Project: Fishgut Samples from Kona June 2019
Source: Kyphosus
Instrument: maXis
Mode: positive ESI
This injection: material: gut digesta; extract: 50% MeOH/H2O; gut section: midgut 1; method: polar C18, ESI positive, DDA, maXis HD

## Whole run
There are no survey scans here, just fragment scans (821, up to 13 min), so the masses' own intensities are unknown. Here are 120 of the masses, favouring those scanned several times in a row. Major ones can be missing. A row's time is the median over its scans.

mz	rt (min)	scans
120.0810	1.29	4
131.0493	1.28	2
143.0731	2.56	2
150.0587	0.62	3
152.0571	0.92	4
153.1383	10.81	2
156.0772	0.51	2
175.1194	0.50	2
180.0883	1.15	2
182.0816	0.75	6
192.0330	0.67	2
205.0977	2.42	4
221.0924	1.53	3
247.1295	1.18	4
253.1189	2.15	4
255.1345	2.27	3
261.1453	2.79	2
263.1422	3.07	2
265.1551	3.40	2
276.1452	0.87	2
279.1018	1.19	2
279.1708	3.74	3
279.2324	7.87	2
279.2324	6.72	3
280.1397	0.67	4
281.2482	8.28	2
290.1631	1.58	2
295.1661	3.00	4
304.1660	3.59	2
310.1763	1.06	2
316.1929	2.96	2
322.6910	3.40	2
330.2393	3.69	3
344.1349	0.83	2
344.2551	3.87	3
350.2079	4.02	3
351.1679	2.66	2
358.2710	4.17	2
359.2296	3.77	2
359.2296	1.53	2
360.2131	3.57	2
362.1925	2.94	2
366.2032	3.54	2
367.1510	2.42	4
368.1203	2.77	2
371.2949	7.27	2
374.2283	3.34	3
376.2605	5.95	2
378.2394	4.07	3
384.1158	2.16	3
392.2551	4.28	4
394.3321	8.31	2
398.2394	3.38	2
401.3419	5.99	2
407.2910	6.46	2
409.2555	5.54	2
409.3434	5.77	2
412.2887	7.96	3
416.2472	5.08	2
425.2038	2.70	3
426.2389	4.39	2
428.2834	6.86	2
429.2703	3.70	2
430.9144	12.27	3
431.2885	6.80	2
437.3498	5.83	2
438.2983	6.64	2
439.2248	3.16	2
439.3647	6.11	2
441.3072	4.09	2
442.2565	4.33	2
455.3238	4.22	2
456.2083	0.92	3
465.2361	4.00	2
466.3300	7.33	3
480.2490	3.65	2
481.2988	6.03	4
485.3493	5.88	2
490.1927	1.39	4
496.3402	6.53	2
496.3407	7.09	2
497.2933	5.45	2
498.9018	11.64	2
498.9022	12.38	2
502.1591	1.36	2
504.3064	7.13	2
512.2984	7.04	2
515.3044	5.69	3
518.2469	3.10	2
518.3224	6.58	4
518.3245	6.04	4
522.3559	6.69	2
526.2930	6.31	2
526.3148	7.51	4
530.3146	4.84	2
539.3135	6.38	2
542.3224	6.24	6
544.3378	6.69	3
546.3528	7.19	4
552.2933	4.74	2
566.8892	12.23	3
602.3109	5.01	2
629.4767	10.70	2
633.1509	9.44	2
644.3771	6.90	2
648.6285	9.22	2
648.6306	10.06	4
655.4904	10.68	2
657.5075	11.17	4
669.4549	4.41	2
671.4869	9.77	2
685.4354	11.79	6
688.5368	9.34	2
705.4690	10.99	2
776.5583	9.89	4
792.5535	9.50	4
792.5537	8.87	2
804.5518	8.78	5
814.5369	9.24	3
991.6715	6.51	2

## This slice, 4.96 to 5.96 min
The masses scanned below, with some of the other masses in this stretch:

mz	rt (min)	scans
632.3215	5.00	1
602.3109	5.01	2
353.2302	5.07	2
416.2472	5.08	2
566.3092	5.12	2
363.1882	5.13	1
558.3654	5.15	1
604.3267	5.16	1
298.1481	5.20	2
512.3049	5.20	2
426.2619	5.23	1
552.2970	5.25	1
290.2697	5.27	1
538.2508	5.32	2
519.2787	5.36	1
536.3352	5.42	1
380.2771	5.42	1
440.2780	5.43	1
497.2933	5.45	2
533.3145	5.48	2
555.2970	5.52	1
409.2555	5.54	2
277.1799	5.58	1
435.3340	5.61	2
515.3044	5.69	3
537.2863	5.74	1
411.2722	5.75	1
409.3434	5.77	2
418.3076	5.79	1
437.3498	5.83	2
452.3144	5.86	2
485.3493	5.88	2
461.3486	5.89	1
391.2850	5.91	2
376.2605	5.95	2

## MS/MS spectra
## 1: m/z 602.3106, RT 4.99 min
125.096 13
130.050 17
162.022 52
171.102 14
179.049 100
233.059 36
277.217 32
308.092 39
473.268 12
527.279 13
C28H48N3O9S+; most likely C28H47N3O9S as [M+H]+. No structure assigned. Likely class: Carboxylic acids and derivatives.
Ranked candidates for C28H47N3O9S [M+H]+:
- CCCCCC(=O)CC(C=CCCCCCCCC(=O)O)SCC(NC(=O)CCC(N)C(=O)O)C(=O)NCC(=O)O (in silico), p=0.19
- none of these, p=0.81
Peaks:
- 125.096 C8H13O+
- 130.050 C5H8NO3+
- 162.022 C5H8NO3S+
- 171.102 C9H15O3+
- 277.217 C18H29O2+
- 473.268 C23H41N2O6S+
- 527.279 C26H43N2O7S+ (C2H5NO2 lost)

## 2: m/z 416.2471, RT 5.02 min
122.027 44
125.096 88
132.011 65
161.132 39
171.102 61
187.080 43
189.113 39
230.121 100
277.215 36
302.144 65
Tentative formulas, best first: C21H38NO5S+ 0.64. If right, neutral C21H37NO5S, [M+H]+. If C21H38NO5S+: assigned ions: 302.144 C14H24NO4S+, 277.215 C18H29O2+, 230.121 C11H20NO2S+, 189.113 C9H17O4+, 187.080 C9H15O2S+, 171.102 C9H15O3+, 161.132 C12H17+, 132.011 C4H6NO2S+, 125.096 C8H13O+, 122.027 C3H8NO2S+.

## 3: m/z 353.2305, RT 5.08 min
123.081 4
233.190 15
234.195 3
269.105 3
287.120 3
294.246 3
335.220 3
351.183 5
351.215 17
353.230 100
Losses from the precursor: H2O to 335.220. Small ions: 123.081 C8H11O+.

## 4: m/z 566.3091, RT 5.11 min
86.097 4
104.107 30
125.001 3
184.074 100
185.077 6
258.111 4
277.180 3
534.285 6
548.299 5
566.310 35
Tentative composition C26H49NO10P+.
Peaks:
- 104.107 C5H14NO+
- 184.074 C5H15NO4P+
- 534.285 C25H45NO9P+ (CH4O lost)
- 548.299 C26H47NO9P+ (H2O lost)
- 566.310 C26H49NO10P+ precursor

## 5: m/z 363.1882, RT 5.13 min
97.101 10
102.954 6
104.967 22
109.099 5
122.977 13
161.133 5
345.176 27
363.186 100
Losses from the precursor: H2O to 345.176. Small ions: 161.133 C12H17+, 97.101 C7H13+.

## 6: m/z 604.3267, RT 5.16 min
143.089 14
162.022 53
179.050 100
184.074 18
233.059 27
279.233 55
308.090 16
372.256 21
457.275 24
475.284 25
C28H50N3O9S+; most likely C28H49N3O9S as [M+H]+. No structure assigned. Likely class: Carboxylic acids and derivatives.
Ranked candidates for C28H49N3O9S [M+H]+:
- CCCCCCCC(=O)CC(CCCCCCCC(=O)O)SCC(NC(=O)CCC(N)C(=O)O)C(=O)NCC(=O)O (in silico), p=0.07
- CCCCCCCC(CC(=O)CCCCCCCC(=O)O)SCC(NC(=O)CCC(N)C(=O)O)C(=O)NCC(=O)O (in silico), p=0.04
- none of these, p=0.89
Peaks:
- 143.089 C8H15S+
- 162.022 C5H8NO3S+
- 279.233 C18H31O2+
- 372.256 C20H38NO3S+
- 457.275 C23H41N2O5S+
- 475.284 C23H43N2O6S+

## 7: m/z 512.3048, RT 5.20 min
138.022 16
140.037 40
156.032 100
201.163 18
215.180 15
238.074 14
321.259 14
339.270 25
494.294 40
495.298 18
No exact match. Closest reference: a known compound, CC(CCC(=O)NC(CCS(=O)(=O)O)C(=O)O)C1CCC2C3C(O)CC4CC(O)CCC4(C)C3CCC12C ([M+H-H2O]+ 540.2990), shifted by -27.9949 (-CO). That gives C27H46NO6S+. The scaffold is a hypothesis.
Peaks:
- 138.022 C3H8NO3S+
- 156.032 C3H10NO4S+
- 201.163 C15H21+
- 215.180 C16H23+
- 238.074 C8H16NO5S+
- 321.259 C24H33+
- 339.270 C24H35O+
- 494.294 C27H44NO5S+ (H2O lost)

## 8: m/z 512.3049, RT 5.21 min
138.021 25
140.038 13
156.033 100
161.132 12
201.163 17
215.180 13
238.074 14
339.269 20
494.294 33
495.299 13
Level 3: related to the [M+H-H2O]+ ion of a known compound, CC(CCC(=O)NC(CCS(=O)(=O)O)C(=O)O)C1CCC2C3C(O)CC4CC(O)CCC4(C)C3CCC12C, with -CO (-27.9949 Da). Ion formula C27H46NO6S+. Treat the relationship as a lead only.
Peaks:
- 156.033 C3H10NO4S+
- 161.132 C12H17+
- 201.163 C15H21+
- 215.180 C16H23+
- 238.074 C8H16NO5S+
- 339.269 C24H35O+
- 494.294 C27H44NO5S+ (H2O lost)

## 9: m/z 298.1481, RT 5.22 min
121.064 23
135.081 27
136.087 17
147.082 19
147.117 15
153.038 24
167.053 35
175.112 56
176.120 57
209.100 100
Tentative composition C15H24NO3S+.
Peaks:
- 121.064 C8H9O+
- 135.081 C9H11O+
- 147.117 C11H15+
- 153.038 C8H9OS+
- 167.053 C9H11OS+
- 175.112 C12H15O+
- 176.120 C12H16O+•
- 209.100 C12H17OS+ (C3H7NO2 lost)

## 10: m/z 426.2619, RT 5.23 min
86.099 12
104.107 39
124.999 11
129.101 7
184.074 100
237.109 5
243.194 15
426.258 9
Fragments are those of a lysophosphatidylcholine. Mass fits LPC 11:0, C19H40NO7P, as [M+H]+. Branching and the place of the chain on the backbone are not determined.
Peaks:
- 104.107 C5H14NO+
- 184.074 C5H15NO4P+
- 426.258 C19H41NO7P+ precursor

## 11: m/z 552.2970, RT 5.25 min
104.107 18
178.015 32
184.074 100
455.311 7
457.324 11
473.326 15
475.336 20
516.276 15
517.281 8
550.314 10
Losses from the precursor: 2 H2O to 516.276. Small ions: 104.107 C5H14NO+. Commonly read as 104.107 (choline), though other structures fit.

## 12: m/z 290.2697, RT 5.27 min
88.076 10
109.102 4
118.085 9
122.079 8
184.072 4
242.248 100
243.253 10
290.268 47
C16H36NO3+; most likely C16H35NO3 as [M+H]+. No structure assigned. Likely class: Organonitrogen compounds.
Ranked candidates for C16H35NO3 [M+H]+:
- N,N-bis(2-hydroxyethyl)dodecan-1-amine oxide, CCCCCCCCCCCC[N+]([O-])(CCO)CCO, p=0.46
- none of these, p=0.54
Peaks:
- 88.076 C4H10NO+
- 242.248 C15H32NO+ (CH4O2 lost)
- 290.268 C16H36NO3+ precursor

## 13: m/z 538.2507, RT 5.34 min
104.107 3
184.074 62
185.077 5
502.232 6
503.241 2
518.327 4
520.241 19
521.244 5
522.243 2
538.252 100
Losses from the precursor: H2O to 520.241. Tentative formulas, best first: C27H37N3NaO7+ 0.12.

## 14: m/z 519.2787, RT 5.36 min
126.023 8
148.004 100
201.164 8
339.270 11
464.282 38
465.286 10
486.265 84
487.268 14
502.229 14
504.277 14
Tentative composition C27H44NaO6S+. Another ion of the same compound would help confirm this. Much of the strong signal is not assigned to this ion.

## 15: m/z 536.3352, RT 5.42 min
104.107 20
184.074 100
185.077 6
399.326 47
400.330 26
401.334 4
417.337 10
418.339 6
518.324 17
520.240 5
C26H51NO8P+; most likely C26H50NO8P as [M+H]+. No structure assigned. Likely class: Glycerophospholipids.
Peaks:
- 104.107 C5H14NO+
- 184.074 C5H15NO4P+
- 518.324 C26H49NO7P+ (H2O lost)

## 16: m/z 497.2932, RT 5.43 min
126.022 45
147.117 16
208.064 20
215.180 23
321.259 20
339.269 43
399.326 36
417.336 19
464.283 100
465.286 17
Ion formula C27H45O6S+; adduct and structure open. Likely class: Steroids and steroid derivatives. A better scan would help confirm this.
Peaks:
- 147.117 C11H15+
- 215.180 C16H23+
- 321.259 C24H33+
- 339.269 C24H35O+
- 399.326 C27H43O2+ (H2O4S lost)
- 417.336 C27H45O3+ (SO3 lost)

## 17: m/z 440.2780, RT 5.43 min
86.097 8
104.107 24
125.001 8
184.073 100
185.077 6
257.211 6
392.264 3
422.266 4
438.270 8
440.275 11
lysophosphatidylcholine; LPC 12:0; C20H42NO7P; [M+H]+. Branching and the place of the chain on the backbone are not determined.
Peaks:
- 86.097 C5H12N+
- 104.107 C5H14NO+
- 125.001 C2H6O4P+
- 184.073 C5H15NO4P+
- 257.211 C15H29O3+

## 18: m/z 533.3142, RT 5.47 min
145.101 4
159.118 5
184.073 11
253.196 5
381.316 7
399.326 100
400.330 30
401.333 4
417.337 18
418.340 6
Ion formula C27H49O8S+; adduct and structure open.

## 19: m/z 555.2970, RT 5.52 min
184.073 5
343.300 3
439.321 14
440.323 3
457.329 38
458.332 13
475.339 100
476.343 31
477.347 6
C27H48NaO8S+; most likely C27H48O8S as [M+Na]+. No structure assigned. Likely class: Steroids and steroid derivatives.
Peaks:
- 439.321 C24H48NaO3S+
- 457.329 C27H46NaO4+ (H2O4S lost)
- 475.339 C27H48NaO5+ (SO3 lost)

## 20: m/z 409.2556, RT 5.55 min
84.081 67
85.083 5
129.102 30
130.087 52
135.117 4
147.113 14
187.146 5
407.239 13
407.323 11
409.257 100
Small ions: 147.113 C6H15N2O2+, 135.117 C10H15+, 130.087 C6H12NO2+, 84.081 C5H10N+. Commonly read as 84.081 (lysine or pipecolate immonium), though other structures fit.

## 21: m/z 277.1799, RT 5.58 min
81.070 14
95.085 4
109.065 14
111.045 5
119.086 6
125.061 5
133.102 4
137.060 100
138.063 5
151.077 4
Ion formula C17H25O3+; adduct and structure open.
Peaks:
- 81.070 C6H9+
- 109.065 C7H9O+
- 111.045 C6H7O2+
- 119.086 C9H11+
- 125.061 C7H9O2+
- 133.102 C10H13+
- 137.060 C8H9O2+

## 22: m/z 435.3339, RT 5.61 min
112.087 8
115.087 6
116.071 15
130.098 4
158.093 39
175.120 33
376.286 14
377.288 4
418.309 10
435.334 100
C24H43N4O3+; most likely C24H42N4O3 as [M+H]+. No structure assigned. Likely class: Carboxylic acids and derivatives.
Peaks:
- 112.087 C5H10N3+
- 115.087 C5H11N2O+
- 116.071 C5H10NO2+
- 130.098 C5H12N3O+
- 158.093 C6H12N3O2+
- 175.120 C6H15N4O2+
- 376.286 C23H38NO3+ (CH5N3 lost)
- 418.309 C24H40N3O3+ (NH3 lost)
- 435.334 C24H43N4O3+ precursor

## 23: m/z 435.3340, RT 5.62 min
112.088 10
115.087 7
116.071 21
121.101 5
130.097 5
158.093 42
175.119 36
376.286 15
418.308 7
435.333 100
C24H43N4O3+; most likely C24H42N4O3 as [M+H]+. No structure assigned. Likely class: Carboxylic acids and derivatives.
Peaks:
- 112.088 C5H10N3+
- 115.087 C5H11N2O+
- 116.071 C5H10NO2+
- 121.101 C9H13+
- 130.097 C5H12N3O+
- 158.093 C6H12N3O2+
- 175.119 C6H15N4O2+
- 376.286 C23H38NO3+ (CH5N3 lost)
- 418.308 C24H40N3O3+ (NH3 lost)
- 435.333 C24H43N4O3+ precursor

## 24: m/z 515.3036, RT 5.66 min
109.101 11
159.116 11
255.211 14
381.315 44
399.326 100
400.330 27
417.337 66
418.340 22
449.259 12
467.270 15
C27H47O7S+; most likely C27H46O7S as [M+H]+. No structure assigned.

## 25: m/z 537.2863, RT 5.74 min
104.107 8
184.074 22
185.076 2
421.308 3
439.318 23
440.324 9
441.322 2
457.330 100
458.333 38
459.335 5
Appears at about the same time as scan 24, and together they fit one molecule, C27H46O7S, as [M+H]+ there and [M+Na]+ here. The ion is then C27H46NaO7S+.
Peaks:
- 439.318 C27H44NaO3+ (H2O4S lost)
- 457.330 C27H46NaO4+ (SO3 lost)

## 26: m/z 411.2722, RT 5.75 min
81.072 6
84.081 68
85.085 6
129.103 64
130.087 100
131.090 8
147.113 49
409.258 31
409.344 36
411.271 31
Small ions: 147.113 C6H15N2O2+, 130.087 C6H12NO2+, 84.081 C5H10N+. Commonly read as 84.081 (lysine or pipecolate immonium), though other structures fit. Tentative formulas, best first: C19H35N6O4+ 0.10.

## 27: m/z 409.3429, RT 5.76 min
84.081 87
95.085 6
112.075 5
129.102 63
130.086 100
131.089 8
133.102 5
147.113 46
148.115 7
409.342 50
FA 18:2 amide of lysine, C24H44N2O3, [M+H]+ (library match). Belongs to N-acyl amide.
Peaks:
- 84.081 C5H10N+
- 95.085 C7H11+
- 112.075 C6H10NO+
- 130.086 C6H12NO2+
- 133.102 C10H13+
- 147.113 C6H15N2O2+
- 409.342 C24H45N2O3+ precursor

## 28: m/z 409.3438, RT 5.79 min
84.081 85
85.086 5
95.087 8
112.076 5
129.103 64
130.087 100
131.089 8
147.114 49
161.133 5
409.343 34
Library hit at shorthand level: FA 18:2 amide of lysine | C24H44N2O3 | [M+H]+. Compound class: N-acyl amide.
Peaks:
- 84.081 C5H10N+
- 112.076 C6H10NO+
- 130.087 C6H12NO2+
- 147.114 C6H15N2O2+
- 409.343 C24H45N2O3+ precursor

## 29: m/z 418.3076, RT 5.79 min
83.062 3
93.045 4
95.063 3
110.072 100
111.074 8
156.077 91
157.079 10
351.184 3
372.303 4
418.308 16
C24H40N3O3+; most likely C24H39N3O3 as [M+H]+. No structure assigned. Likely class: Carboxylic acids and derivatives.
Peaks:
- 110.072 C5H8N3+
- 156.077 C6H10N3O2+
- 372.303 C23H38N3O+ (CH2O2 lost)
- 418.308 C24H40N3O3+ precursor

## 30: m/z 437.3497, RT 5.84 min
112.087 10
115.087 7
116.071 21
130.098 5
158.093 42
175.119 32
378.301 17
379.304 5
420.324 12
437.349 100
Tentatively the lipid FA 18:2 amide of arginine (C24H44N4O3, [M+H]+).
Peaks:
- 112.087 C5H10N3+
- 115.087 C5H11N2O+
- 116.071 C5H10NO2+
- 130.098 C5H12N3O+
- 158.093 C6H12N3O2+
- 175.119 C6H15N4O2+
- 378.301 C23H40NO3+ (CH5N3 lost)
- 420.324 C24H42N3O3+ (NH3 lost)
- 437.349 C24H45N4O3+ precursor

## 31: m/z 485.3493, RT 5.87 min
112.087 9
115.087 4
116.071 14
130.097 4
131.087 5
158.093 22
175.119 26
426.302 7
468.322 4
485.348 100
[M+H]+ of FA 22:6 amide of arginine, C28H44N4O3; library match, given at the level the spectrum supports. (N-acyl amide).
Peaks:
- 112.087 C5H10N3+
- 115.087 C5H11N2O+
- 116.071 C5H10NO2+
- 130.097 C5H12N3O+
- 131.087 C10H11+
- 158.093 C6H12N3O2+
- 175.119 C6H15N4O2+
- 426.302 C27H40NO3+ (CH5N3 lost)
- 468.322 C28H42N3O3+ (NH3 lost)
- 485.348 C28H45N4O3+ precursor

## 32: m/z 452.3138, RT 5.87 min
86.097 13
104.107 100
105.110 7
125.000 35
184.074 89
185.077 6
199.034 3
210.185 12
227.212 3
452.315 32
Tentatively the lipid LPC O-14:1 (C22H46NO6P, [M+H]+).
Peaks:
- 86.097 C5H12N+
- 104.107 C5H14NO+
- 125.000 C2H6O4P+
- 184.074 C5H15NO4P+
- 210.185 C13H24NO+
- 452.315 C22H47NO6P+ precursor

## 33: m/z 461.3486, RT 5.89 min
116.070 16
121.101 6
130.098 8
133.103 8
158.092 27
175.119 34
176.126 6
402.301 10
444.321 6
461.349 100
Level 3: C26H44N4O3 | [M+H]+ | FA 20:4 amide of arginine or isomer. The chain is known only by its carbons and double bonds. Class: N-acyl amide.
Peaks:
- 116.070 C5H10NO2+
- 121.101 C9H13+
- 130.098 C5H12N3O+
- 158.092 C6H12N3O2+
- 175.119 C6H15N4O2+
- 402.301 C25H40NO3+ (CH5N3 lost)
- 444.321 C26H42N3O3+ (NH3 lost)
- 461.349 C26H45N4O3+ precursor

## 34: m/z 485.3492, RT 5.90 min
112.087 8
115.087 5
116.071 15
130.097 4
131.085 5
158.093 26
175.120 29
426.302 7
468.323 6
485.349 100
[M+H]+ of FA 22:6 amide of arginine, C28H44N4O3; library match, given at the level the spectrum supports. The chain is known only by its carbons and double bonds. Class: N-acyl amide.
Peaks:
- 112.087 C5H10N3+
- 115.087 C5H11N2O+
- 116.071 C5H10NO2+
- 130.097 C5H12N3O+
- 131.085 C10H11+
- 158.093 C6H12N3O2+
- 175.120 C6H15N4O2+
- 426.302 C27H40NO3+ (CH5N3 lost)
- 468.323 C28H42N3O3+ (NH3 lost)
- 485.349 C28H45N4O3+ precursor

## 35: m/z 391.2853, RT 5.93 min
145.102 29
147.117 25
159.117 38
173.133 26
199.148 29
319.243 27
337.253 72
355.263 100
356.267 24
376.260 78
Ion formula C24H39O4+; adduct and structure open. Likely class: Steroids and steroid derivatives.
Peaks:
- 145.102 C11H13+
- 147.117 C11H15+
- 159.117 C12H15+
- 173.133 C13H17+
- 199.148 C15H19+
- 319.243 C24H31+
- 337.253 C24H33O+ (3 H2O lost)
- 355.263 C24H35O2+ (2 H2O lost)
- 376.260 C23H36O4+•

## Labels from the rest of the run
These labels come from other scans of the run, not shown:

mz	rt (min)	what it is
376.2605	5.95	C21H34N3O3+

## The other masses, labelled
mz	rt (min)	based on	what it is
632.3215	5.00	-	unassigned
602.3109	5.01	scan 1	probably C28H47N3O9S [M+H]+
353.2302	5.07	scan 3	unassigned
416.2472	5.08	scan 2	unassigned
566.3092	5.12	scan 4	tentatively C26H49NO10P+
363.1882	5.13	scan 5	unassigned
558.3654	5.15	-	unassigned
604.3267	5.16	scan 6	probably C28H49N3O9S [M+H]+
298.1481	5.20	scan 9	tentatively C15H24NO3S+
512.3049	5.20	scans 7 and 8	C27H46NO6S+
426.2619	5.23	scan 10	LPC 11:0, C19H40NO7P [M+H]+
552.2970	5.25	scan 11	unassigned
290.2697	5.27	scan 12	probably C16H35NO3 [M+H]+
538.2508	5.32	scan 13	unassigned
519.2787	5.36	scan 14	tentatively C27H44NaO6S+ (the spectrum may be mixed)
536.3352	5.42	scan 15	probably C26H50NO8P [M+H]+
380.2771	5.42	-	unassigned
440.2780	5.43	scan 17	LPC 12:0, C20H42NO7P [M+H]+
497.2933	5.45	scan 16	probably C27H45O6S+
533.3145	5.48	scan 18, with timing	probably [M+H]+ of the molecule that gives 555.2970 (C27H48O8S)
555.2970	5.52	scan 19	probably C27H48O8S [M+Na]+
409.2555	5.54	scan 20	unassigned
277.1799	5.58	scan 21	C17H25O3+
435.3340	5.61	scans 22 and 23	probably C24H42N4O3 [M+H]+
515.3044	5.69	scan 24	probably C27H46O7S [M+H]+
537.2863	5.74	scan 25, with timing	probably [M+Na]+ of the molecule that gives 515.3044 (C27H46O7S)
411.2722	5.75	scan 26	unassigned
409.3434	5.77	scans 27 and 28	putatively FA 18:2 amide of lysine, C24H44N2O3 [M+H]+
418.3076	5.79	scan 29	probably C24H39N3O3 [M+H]+
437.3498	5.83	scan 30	tentatively FA 18:2 amide of arginine, C24H44N4O3 [M+H]+
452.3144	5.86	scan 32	tentatively LPC O-14:1, C22H46NO6P [M+H]+
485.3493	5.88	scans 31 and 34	putatively FA 22:6 amide of arginine, C28H44N4O3 [M+H]+
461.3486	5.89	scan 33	tentatively FA 20:4 amide of arginine or an isomer, C26H44N4O3 [M+H]+
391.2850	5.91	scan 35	C24H39O4+

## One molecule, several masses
- At 5.52 min, 2 masses probably come from one molecule, C27H48O8S: 555.2970 [M+Na]+ and 533.3145 [M+H]+.
- At 5.69 min, 2 masses probably come from one molecule, C27H46O7S: 515.3044 [M+H]+ and 537.2863 [M+Na]+.